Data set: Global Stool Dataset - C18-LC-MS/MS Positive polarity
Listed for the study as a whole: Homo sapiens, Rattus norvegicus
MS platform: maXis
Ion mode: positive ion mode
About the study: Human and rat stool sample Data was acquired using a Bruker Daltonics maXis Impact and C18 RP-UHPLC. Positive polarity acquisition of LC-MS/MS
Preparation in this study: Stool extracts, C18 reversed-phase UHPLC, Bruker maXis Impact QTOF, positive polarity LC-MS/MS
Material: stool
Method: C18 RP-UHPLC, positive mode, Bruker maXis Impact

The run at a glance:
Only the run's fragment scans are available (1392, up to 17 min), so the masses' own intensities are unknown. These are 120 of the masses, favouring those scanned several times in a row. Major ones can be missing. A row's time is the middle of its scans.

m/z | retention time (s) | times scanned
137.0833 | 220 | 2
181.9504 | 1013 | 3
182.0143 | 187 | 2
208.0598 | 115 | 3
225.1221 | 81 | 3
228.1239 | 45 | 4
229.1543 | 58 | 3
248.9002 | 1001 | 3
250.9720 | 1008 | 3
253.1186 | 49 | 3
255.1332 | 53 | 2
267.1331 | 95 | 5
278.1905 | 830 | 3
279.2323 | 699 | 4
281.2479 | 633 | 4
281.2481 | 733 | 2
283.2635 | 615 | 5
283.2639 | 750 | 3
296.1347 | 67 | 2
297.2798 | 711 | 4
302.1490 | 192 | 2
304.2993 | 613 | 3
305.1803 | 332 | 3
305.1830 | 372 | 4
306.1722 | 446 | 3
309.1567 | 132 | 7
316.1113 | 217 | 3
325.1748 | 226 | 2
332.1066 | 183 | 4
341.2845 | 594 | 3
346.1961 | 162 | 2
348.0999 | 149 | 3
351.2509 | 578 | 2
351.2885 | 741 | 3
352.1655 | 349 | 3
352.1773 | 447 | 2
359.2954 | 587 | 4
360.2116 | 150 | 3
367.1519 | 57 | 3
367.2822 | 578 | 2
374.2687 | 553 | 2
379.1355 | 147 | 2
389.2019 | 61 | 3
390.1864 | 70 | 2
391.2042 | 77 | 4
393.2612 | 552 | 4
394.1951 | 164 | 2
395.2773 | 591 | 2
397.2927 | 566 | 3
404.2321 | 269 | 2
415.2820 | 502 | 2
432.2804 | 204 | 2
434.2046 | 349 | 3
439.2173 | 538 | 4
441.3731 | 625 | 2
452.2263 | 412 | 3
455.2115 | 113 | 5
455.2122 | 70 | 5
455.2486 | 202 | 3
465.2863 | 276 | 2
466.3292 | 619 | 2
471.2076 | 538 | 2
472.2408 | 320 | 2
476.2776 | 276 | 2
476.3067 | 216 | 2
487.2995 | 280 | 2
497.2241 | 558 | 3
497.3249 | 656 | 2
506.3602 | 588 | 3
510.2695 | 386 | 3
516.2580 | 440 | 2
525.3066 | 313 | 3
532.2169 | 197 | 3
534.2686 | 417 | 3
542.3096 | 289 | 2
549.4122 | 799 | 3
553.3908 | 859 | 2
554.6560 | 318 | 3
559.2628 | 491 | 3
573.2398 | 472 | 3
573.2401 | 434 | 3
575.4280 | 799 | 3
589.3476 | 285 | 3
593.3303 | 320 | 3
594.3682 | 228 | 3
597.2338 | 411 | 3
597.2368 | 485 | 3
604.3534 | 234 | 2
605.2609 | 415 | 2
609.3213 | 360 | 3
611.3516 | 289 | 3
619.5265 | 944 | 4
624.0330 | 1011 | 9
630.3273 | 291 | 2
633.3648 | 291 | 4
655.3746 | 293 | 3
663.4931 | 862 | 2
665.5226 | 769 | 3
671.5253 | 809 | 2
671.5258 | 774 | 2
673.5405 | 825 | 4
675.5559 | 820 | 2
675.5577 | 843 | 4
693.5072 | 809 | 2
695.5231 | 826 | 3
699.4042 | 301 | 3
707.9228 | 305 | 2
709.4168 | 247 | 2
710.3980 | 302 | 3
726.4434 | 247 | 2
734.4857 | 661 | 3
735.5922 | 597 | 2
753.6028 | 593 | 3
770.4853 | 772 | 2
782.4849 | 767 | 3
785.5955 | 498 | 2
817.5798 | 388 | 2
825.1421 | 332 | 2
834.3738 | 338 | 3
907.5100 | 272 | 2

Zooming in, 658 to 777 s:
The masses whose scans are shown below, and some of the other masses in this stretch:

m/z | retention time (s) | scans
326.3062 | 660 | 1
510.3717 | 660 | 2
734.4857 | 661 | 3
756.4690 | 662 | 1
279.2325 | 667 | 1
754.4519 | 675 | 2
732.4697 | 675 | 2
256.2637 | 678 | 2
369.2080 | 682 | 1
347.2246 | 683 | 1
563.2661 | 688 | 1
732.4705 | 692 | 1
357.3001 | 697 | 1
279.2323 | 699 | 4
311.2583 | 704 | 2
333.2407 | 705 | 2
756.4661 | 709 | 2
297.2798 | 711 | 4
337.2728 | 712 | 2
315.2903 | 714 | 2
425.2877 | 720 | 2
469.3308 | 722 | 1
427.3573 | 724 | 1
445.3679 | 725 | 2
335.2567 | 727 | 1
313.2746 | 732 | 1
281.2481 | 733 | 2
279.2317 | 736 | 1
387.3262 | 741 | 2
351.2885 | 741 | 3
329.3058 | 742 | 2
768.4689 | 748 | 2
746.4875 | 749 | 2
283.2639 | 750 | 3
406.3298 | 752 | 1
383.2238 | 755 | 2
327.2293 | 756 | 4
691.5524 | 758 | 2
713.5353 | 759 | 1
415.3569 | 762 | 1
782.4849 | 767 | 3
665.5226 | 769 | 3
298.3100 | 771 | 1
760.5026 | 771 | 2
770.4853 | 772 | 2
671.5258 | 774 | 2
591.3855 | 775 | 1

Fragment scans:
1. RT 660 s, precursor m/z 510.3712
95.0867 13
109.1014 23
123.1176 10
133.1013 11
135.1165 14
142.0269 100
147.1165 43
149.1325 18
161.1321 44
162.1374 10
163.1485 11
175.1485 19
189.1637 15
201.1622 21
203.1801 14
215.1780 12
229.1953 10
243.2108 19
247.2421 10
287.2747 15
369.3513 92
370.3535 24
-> Likely formula C29H52NO4P ([M+H]+, ion C29H53NO4P+). Likely class: Steroids and steroid derivatives.
Chance of each structure for C29H52NO4P [M+H]+: CC(C)CCCC(C)C1CCC2C3CC=C4CC(OP(=O)(O)OCCN)CCC4(C)C3CCC12C 22%; CC(C)CCCC(C)C1CCC2C3CC=C4CC(NCCOP(=O)(O)O)CCC4(C)C3CCC12C (in silico) 4%; something else 74%
Annotated peaks: m/z 369.3513 C27H45+; m/z 287.2747 C21H35+; m/z 247.2421 C18H31+; m/z 243.2108 C18H27+; m/z 229.1953 C17H25+; m/z 215.1780 C16H23+; m/z 203.1801 C15H23+; m/z 201.1622 C15H21+; m/z 189.1637 C14H21+; m/z 175.1485 C13H19+; m/z 163.1485 C12H19+; m/z 161.1321 C12H17+; m/z 149.1325 C11H17+; m/z 147.1165 C11H15+; m/z 142.0269 C2H9NO4P+; m/z 135.1165 C10H15+; m/z 133.1013 C10H13+; m/z 123.1176 C9H15+; m/z 109.1014 C8H13+

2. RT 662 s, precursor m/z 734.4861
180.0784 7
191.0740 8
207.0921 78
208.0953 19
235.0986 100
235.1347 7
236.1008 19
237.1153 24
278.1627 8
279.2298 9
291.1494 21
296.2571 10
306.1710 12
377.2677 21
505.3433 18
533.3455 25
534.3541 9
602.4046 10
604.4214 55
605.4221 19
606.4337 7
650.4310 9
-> Ranked ion formulas (unconfirmed): C40H69N3O7P+, score 0.13.

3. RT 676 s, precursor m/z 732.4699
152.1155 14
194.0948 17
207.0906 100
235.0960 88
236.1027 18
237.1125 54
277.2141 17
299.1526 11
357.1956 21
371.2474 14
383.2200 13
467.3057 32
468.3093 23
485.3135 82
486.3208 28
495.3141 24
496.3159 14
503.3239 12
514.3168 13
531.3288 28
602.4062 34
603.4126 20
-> Not annotated.

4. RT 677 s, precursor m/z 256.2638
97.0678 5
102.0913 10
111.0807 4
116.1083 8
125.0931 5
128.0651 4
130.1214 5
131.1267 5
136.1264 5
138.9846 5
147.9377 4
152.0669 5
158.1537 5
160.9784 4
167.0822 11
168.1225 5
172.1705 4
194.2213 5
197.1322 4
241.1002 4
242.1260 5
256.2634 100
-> Best ion formula, uncertain: C16H34NO+.

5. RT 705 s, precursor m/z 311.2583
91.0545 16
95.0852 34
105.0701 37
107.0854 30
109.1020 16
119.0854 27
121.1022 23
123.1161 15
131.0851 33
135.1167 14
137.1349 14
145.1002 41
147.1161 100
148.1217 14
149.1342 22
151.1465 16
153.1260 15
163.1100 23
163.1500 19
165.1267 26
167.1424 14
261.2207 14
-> Tentatively the lipid FA 18:2;O methyl ester (C19H34O3, [M+H]+).
Annotated peaks: m/z 261.2207 C18H29O+; m/z 167.1424 C11H19O+; m/z 165.1267 C11H17O+; m/z 147.1161 C11H15+; m/z 145.1002 C11H13+; m/z 135.1167 C10H15+; m/z 131.0851 C10H11+; m/z 123.1161 C9H15+; m/z 119.0854 C9H11+; m/z 109.1020 C8H13+; m/z 107.0854 C8H11+; m/z 105.0701 C8H9+; m/z 95.0852 C7H11+; m/z 91.0545 C7H7+

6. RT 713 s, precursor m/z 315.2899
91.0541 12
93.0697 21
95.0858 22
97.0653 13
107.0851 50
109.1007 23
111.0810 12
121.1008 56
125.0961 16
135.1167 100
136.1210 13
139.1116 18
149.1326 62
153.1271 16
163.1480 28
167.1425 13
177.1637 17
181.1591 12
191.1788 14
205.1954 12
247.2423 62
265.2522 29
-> Likely formula C19H38O3 ([M+H]+, ion C19H39O3+). Likely class: Fatty Acyls.
Annotated peaks: m/z 265.2522 C18H33O+; m/z 247.2423 C18H31+; m/z 167.1425 C11H19O+; m/z 163.1480 C12H19+; m/z 153.1271 C10H17O+; m/z 149.1326 C11H17+; m/z 139.1116 C9H15O+; m/z 135.1167 C10H15+; m/z 125.0961 C8H13O+; m/z 121.1008 C9H13+; m/z 111.0810 C7H11O+; m/z 109.1007 C8H13+; m/z 107.0851 C8H11+; m/z 97.0653 C6H9O+; m/z 95.0858 C7H11+; m/z 93.0697 C7H9+; m/z 91.0541 C7H7+

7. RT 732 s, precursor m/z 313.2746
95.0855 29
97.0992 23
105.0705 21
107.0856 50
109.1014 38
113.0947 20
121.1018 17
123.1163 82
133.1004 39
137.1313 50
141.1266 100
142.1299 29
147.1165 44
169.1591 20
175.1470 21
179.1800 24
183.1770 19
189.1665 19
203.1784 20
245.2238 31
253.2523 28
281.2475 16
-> Likely formula C19H36O3 ([M+H]+, ion C19H37O3+). Likely class: Fatty Acyls.
Annotated peaks: m/z 281.2475 C18H33O2+ loss of CH4O; m/z 253.2523 C17H33O+ loss of C2H4O2; m/z 179.1800 C13H23+; m/z 169.1591 C11H21O+; m/z 147.1165 C11H15+; m/z 141.1266 C9H17O+; m/z 137.1313 C10H17+; m/z 133.1004 C10H13+; m/z 123.1163 C9H15+; m/z 121.1018 C9H13+; m/z 109.1014 C8H13+; m/z 107.0856 C8H11+; m/z 105.0705 C8H9+; m/z 95.0855 C7H11+

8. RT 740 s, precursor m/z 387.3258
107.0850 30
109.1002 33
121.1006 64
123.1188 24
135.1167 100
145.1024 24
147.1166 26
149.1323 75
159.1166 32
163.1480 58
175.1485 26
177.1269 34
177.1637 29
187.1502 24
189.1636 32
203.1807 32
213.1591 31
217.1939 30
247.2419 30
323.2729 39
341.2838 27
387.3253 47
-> Ion formula C26H43O2+; adduct and structure open. Likely class: Steroids and steroid derivatives.
Annotated peaks: m/z 387.3253 precursor; m/z 341.2838 C24H37O+ loss of C2H6O; m/z 323.2729 C24H35+; m/z 247.2419 C18H31+; m/z 217.1939 C16H25+; m/z 189.1636 C14H21+; m/z 177.1637 C13H21+; m/z 177.1269 C12H17O+; m/z 175.1485 C13H19+; m/z 163.1480 C12H19+; m/z 159.1166 C12H15+; m/z 149.1323 C11H17+; m/z 147.1166 C11H15+; m/z 135.1167 C10H15+; m/z 121.1006 C9H13+; m/z 109.1002 C8H13+; m/z 107.0850 C8H11+

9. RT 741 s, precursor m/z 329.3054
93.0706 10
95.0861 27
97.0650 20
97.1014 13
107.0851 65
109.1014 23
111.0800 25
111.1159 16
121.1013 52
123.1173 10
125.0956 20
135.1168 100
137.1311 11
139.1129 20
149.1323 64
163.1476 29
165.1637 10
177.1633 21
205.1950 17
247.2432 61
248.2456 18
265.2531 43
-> Likely formula C20H40O3 ([M+H]+, ion C20H41O3+). Likely class: Fatty Acyls.
Chance of each structure for C20H40O3 [M+H]+: ethyl 18-hydroxyoctadecanoate, CCOC(=O)CCCCCCCCCCCCCCCCCO 8%; ethyl 12-hydroxyoctadecanoate, CCCCCCC(O)CCCCCCCCCCC(=O)OCC 6%; ethyl 10-hydroxyoctadecanoate, CCCCCCCCC(O)CCCCCCCCC(=O)OCC 4%; something else 82%
Annotated peaks: m/z 265.2531 C18H33O+; m/z 247.2432 C18H31+; m/z 177.1633 C13H21+; m/z 165.1637 C12H21+; m/z 163.1476 C12H19+; m/z 149.1323 C11H17+; m/z 135.1168 C10H15+; m/z 125.0956 C8H13O+; m/z 123.1173 C9H15+; m/z 121.1013 C9H13+; m/z 111.1159 C8H15+; m/z 111.0800 C7H11O+; m/z 109.1014 C8H13+; m/z 107.0851 C8H11+; m/z 97.1014 C7H13+; m/z 97.0650 C6H9O+; m/z 95.0861 C7H11+; m/z 93.0706 C7H9+

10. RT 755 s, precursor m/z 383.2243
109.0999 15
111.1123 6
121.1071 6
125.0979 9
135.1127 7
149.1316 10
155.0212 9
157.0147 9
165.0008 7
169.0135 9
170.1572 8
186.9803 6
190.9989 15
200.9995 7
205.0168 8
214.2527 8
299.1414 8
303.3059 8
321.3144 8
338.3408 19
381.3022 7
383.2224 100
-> Small ions: 149.1316 C11H17+.

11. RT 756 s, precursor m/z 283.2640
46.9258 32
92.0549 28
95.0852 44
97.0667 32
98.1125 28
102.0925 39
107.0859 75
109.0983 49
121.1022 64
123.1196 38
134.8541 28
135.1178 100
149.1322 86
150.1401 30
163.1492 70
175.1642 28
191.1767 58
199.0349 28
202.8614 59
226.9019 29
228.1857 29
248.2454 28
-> Best ion formula, uncertain: C18H35O2+. Much of the strong signal is not assigned to this ion.

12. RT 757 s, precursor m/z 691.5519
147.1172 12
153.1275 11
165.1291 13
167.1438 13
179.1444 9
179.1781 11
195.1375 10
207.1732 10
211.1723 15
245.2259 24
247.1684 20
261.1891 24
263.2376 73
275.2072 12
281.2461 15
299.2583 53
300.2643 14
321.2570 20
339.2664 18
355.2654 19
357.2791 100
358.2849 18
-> Likely formula C42H74O7 ([M+H]+, ion C42H75O7+).
Annotated peaks: m/z 357.2791 C24H37O2+; m/z 339.2664 C24H35O+; m/z 321.2570 C24H33+; m/z 299.2583 C18H35O3+; m/z 281.2461 C18H33O2+; m/z 263.2376 C18H31O+; m/z 247.1684 C16H23O2+; m/z 245.2259 C18H29+; m/z 207.1732 C14H23O+; m/z 195.1375 C12H19O2+; m/z 179.1781 C13H23+; m/z 167.1438 C11H19O+; m/z 153.1275 C10H17O+; m/z 147.1172 C11H15+

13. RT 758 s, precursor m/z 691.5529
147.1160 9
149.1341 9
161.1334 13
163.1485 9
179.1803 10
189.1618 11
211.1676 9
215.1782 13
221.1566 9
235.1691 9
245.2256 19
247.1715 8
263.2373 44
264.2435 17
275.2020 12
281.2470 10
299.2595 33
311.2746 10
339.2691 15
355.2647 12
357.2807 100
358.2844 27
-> Likely formula C42H74O7 ([M+H]+, ion C42H75O7+).
Annotated peaks: m/z 357.2807 C24H37O2+; m/z 355.2647 C24H35O2+; m/z 339.2691 C24H35O+; m/z 311.2746 C23H35+; m/z 299.2595 C18H35O3+; m/z 281.2470 C18H33O2+; m/z 275.2020 C18H27O2+; m/z 263.2373 C18H31O+; m/z 245.2256 C18H29+; m/z 235.1691 C15H23O2+; m/z 215.1782 C16H23+; m/z 211.1676 C13H23O2+; m/z 179.1803 C13H23+; m/z 163.1485 C12H19+; m/z 147.1160 C11H15+

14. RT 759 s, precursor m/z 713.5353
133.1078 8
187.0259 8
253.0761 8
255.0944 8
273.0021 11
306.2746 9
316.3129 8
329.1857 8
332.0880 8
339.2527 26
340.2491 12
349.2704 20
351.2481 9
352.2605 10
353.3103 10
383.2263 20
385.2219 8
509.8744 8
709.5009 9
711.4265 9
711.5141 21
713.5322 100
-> Comes out with scan 12, and together they fit one molecule, C42H74O7, as [M+H]+ there and [M+Na]+ here. That would make the ion C42H74NaO7+.

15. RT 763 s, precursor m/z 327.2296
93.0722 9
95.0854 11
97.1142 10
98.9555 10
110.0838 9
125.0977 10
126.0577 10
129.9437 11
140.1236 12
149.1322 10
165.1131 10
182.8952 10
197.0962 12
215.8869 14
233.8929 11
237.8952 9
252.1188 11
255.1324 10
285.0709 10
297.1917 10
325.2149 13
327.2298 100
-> Best ion formula, uncertain: C20H32NaO2+. A better scan would help confirm this.

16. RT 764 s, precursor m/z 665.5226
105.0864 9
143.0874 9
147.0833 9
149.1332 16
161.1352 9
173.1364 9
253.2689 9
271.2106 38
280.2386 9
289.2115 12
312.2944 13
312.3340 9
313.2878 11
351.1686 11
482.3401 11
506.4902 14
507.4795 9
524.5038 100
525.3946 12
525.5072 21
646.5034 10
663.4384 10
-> Best ion formula, uncertain: C35H74N2O7P+. A better scan would help confirm this.
Annotated peaks: m/z 524.5038 C33H66NO3+; m/z 506.4902 C33H64NO2+; m/z 313.2878 C23H37+; m/z 289.2115 C14H29N2O4+; m/z 149.1332 C11H17+

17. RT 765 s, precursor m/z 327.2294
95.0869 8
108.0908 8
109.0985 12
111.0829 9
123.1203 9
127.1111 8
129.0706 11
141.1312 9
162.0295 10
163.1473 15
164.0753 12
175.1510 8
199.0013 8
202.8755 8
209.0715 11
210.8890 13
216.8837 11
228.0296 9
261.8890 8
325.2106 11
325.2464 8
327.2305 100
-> Best ion formula, uncertain: C20H32NaO2+.

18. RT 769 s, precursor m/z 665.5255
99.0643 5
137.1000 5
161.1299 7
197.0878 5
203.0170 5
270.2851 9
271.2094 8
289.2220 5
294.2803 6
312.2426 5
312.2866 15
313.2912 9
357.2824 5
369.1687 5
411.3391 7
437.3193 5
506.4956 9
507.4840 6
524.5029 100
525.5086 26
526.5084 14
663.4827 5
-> Best ion formula, uncertain: C35H74N2O7P+. A better scan would help confirm this.
Annotated peaks: m/z 524.5029 C33H66NO3+; m/z 294.2803 C19H36NO+

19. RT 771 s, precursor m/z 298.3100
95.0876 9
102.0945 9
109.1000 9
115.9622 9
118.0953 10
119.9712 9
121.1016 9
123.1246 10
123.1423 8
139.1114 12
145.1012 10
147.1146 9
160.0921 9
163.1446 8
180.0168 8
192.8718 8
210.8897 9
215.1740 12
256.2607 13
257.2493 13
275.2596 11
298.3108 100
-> Best ion formula, uncertain: C19H40NO+.

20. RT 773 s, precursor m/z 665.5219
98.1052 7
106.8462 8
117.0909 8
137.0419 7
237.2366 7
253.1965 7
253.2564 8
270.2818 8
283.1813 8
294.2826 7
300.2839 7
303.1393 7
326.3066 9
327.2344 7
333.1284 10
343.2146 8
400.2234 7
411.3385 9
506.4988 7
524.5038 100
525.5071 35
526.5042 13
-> Tentatively the lipid PE-Cer 33:0;O3 (C35H73N2O7P, [M+H]+).
Annotated peaks: m/z 524.5038 C33H66NO3+; m/z 326.3066 C20H40NO2+; m/z 117.0909 C6H13O2+

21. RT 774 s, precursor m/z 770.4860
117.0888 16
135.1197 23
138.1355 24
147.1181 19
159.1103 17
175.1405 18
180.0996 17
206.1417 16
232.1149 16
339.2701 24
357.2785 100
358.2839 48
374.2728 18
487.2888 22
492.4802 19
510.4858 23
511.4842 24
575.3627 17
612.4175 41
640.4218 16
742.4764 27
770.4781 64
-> No confident match or formula.

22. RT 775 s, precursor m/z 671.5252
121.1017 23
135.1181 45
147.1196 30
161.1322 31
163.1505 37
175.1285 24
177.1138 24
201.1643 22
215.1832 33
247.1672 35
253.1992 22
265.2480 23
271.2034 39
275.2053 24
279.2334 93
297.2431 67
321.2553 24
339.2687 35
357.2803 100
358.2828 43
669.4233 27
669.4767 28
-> Small ions: 161.1322 C12H17+, 121.1017 C9H13+.

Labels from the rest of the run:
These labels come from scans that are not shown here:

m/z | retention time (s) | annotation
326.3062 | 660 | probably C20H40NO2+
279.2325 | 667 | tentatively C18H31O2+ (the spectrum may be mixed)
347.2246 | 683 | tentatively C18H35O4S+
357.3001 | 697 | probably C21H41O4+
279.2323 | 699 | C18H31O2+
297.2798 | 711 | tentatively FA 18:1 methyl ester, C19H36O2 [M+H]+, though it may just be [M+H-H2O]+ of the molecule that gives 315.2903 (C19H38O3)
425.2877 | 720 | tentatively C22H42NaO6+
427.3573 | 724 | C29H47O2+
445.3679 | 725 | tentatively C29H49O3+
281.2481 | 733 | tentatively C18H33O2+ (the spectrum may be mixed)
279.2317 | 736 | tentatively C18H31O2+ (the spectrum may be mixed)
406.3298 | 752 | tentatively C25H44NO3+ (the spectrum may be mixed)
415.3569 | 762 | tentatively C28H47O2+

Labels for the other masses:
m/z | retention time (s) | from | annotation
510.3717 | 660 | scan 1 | probably C29H52NO4P [M+H]+
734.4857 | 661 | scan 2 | no label
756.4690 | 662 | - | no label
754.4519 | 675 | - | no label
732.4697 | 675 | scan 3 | no label
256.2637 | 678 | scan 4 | tentatively C16H34NO+
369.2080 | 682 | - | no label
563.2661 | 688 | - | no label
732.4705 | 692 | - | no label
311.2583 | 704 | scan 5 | tentatively FA 18:2;O methyl ester, C19H34O3 [M+H]+
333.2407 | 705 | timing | probably [M+Na]+ of the molecule that gives 311.2583 (tentatively FA 18:2;O methyl ester)
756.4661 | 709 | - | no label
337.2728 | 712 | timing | probably [M+Na]+ of the molecule that gives 315.2903 (C19H38O3)
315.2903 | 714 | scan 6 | probably C19H38O3 [M+H]+
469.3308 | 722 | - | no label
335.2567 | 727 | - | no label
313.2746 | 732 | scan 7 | probably C19H36O3 [M+H]+
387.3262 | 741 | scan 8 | C26H43O2+
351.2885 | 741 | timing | probably [M+Na]+ of the molecule that gives 329.3058 (C20H40O3)
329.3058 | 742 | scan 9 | probably C20H40O3 [M+H]+
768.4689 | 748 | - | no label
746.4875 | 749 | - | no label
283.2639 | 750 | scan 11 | tentatively C18H35O2+ (the spectrum may be mixed)
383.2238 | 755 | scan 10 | no label
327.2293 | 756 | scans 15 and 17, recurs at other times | tentatively C20H32NaO2+ (perhaps background, or a peak's tail)
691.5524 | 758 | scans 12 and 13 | probably C42H74O7 [M+H]+
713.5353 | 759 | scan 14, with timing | probably [M+Na]+ of the molecule that gives 691.5524 (C42H74O7)
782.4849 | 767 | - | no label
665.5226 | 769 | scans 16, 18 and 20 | tentatively PE-Cer 33:0;O3, C35H73N2O7P [M+H]+
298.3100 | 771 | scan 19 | tentatively C19H40NO+
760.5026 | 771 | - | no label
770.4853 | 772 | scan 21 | no label
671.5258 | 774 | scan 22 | no label
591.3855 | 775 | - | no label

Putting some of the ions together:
- At 704 s, 2 masses probably come from one molecule, tentatively FA 18:2;O methyl ester (C19H34O3): 311.2583 [M+H]+ and 333.2407 [M+Na]+.
- At 714 s, 2 masses probably come from one molecule, C19H38O3: 315.2903 [M+H]+ and 337.2728 [M+Na]+.
- At 742 s, 2 masses probably come from one molecule, C20H40O3: 329.3058 [M+H]+ and 351.2885 [M+Na]+.
- At 758 s, 2 masses probably come from one molecule, C42H74O7: 691.5524 [M+H]+ and 713.5353 [M+Na]+.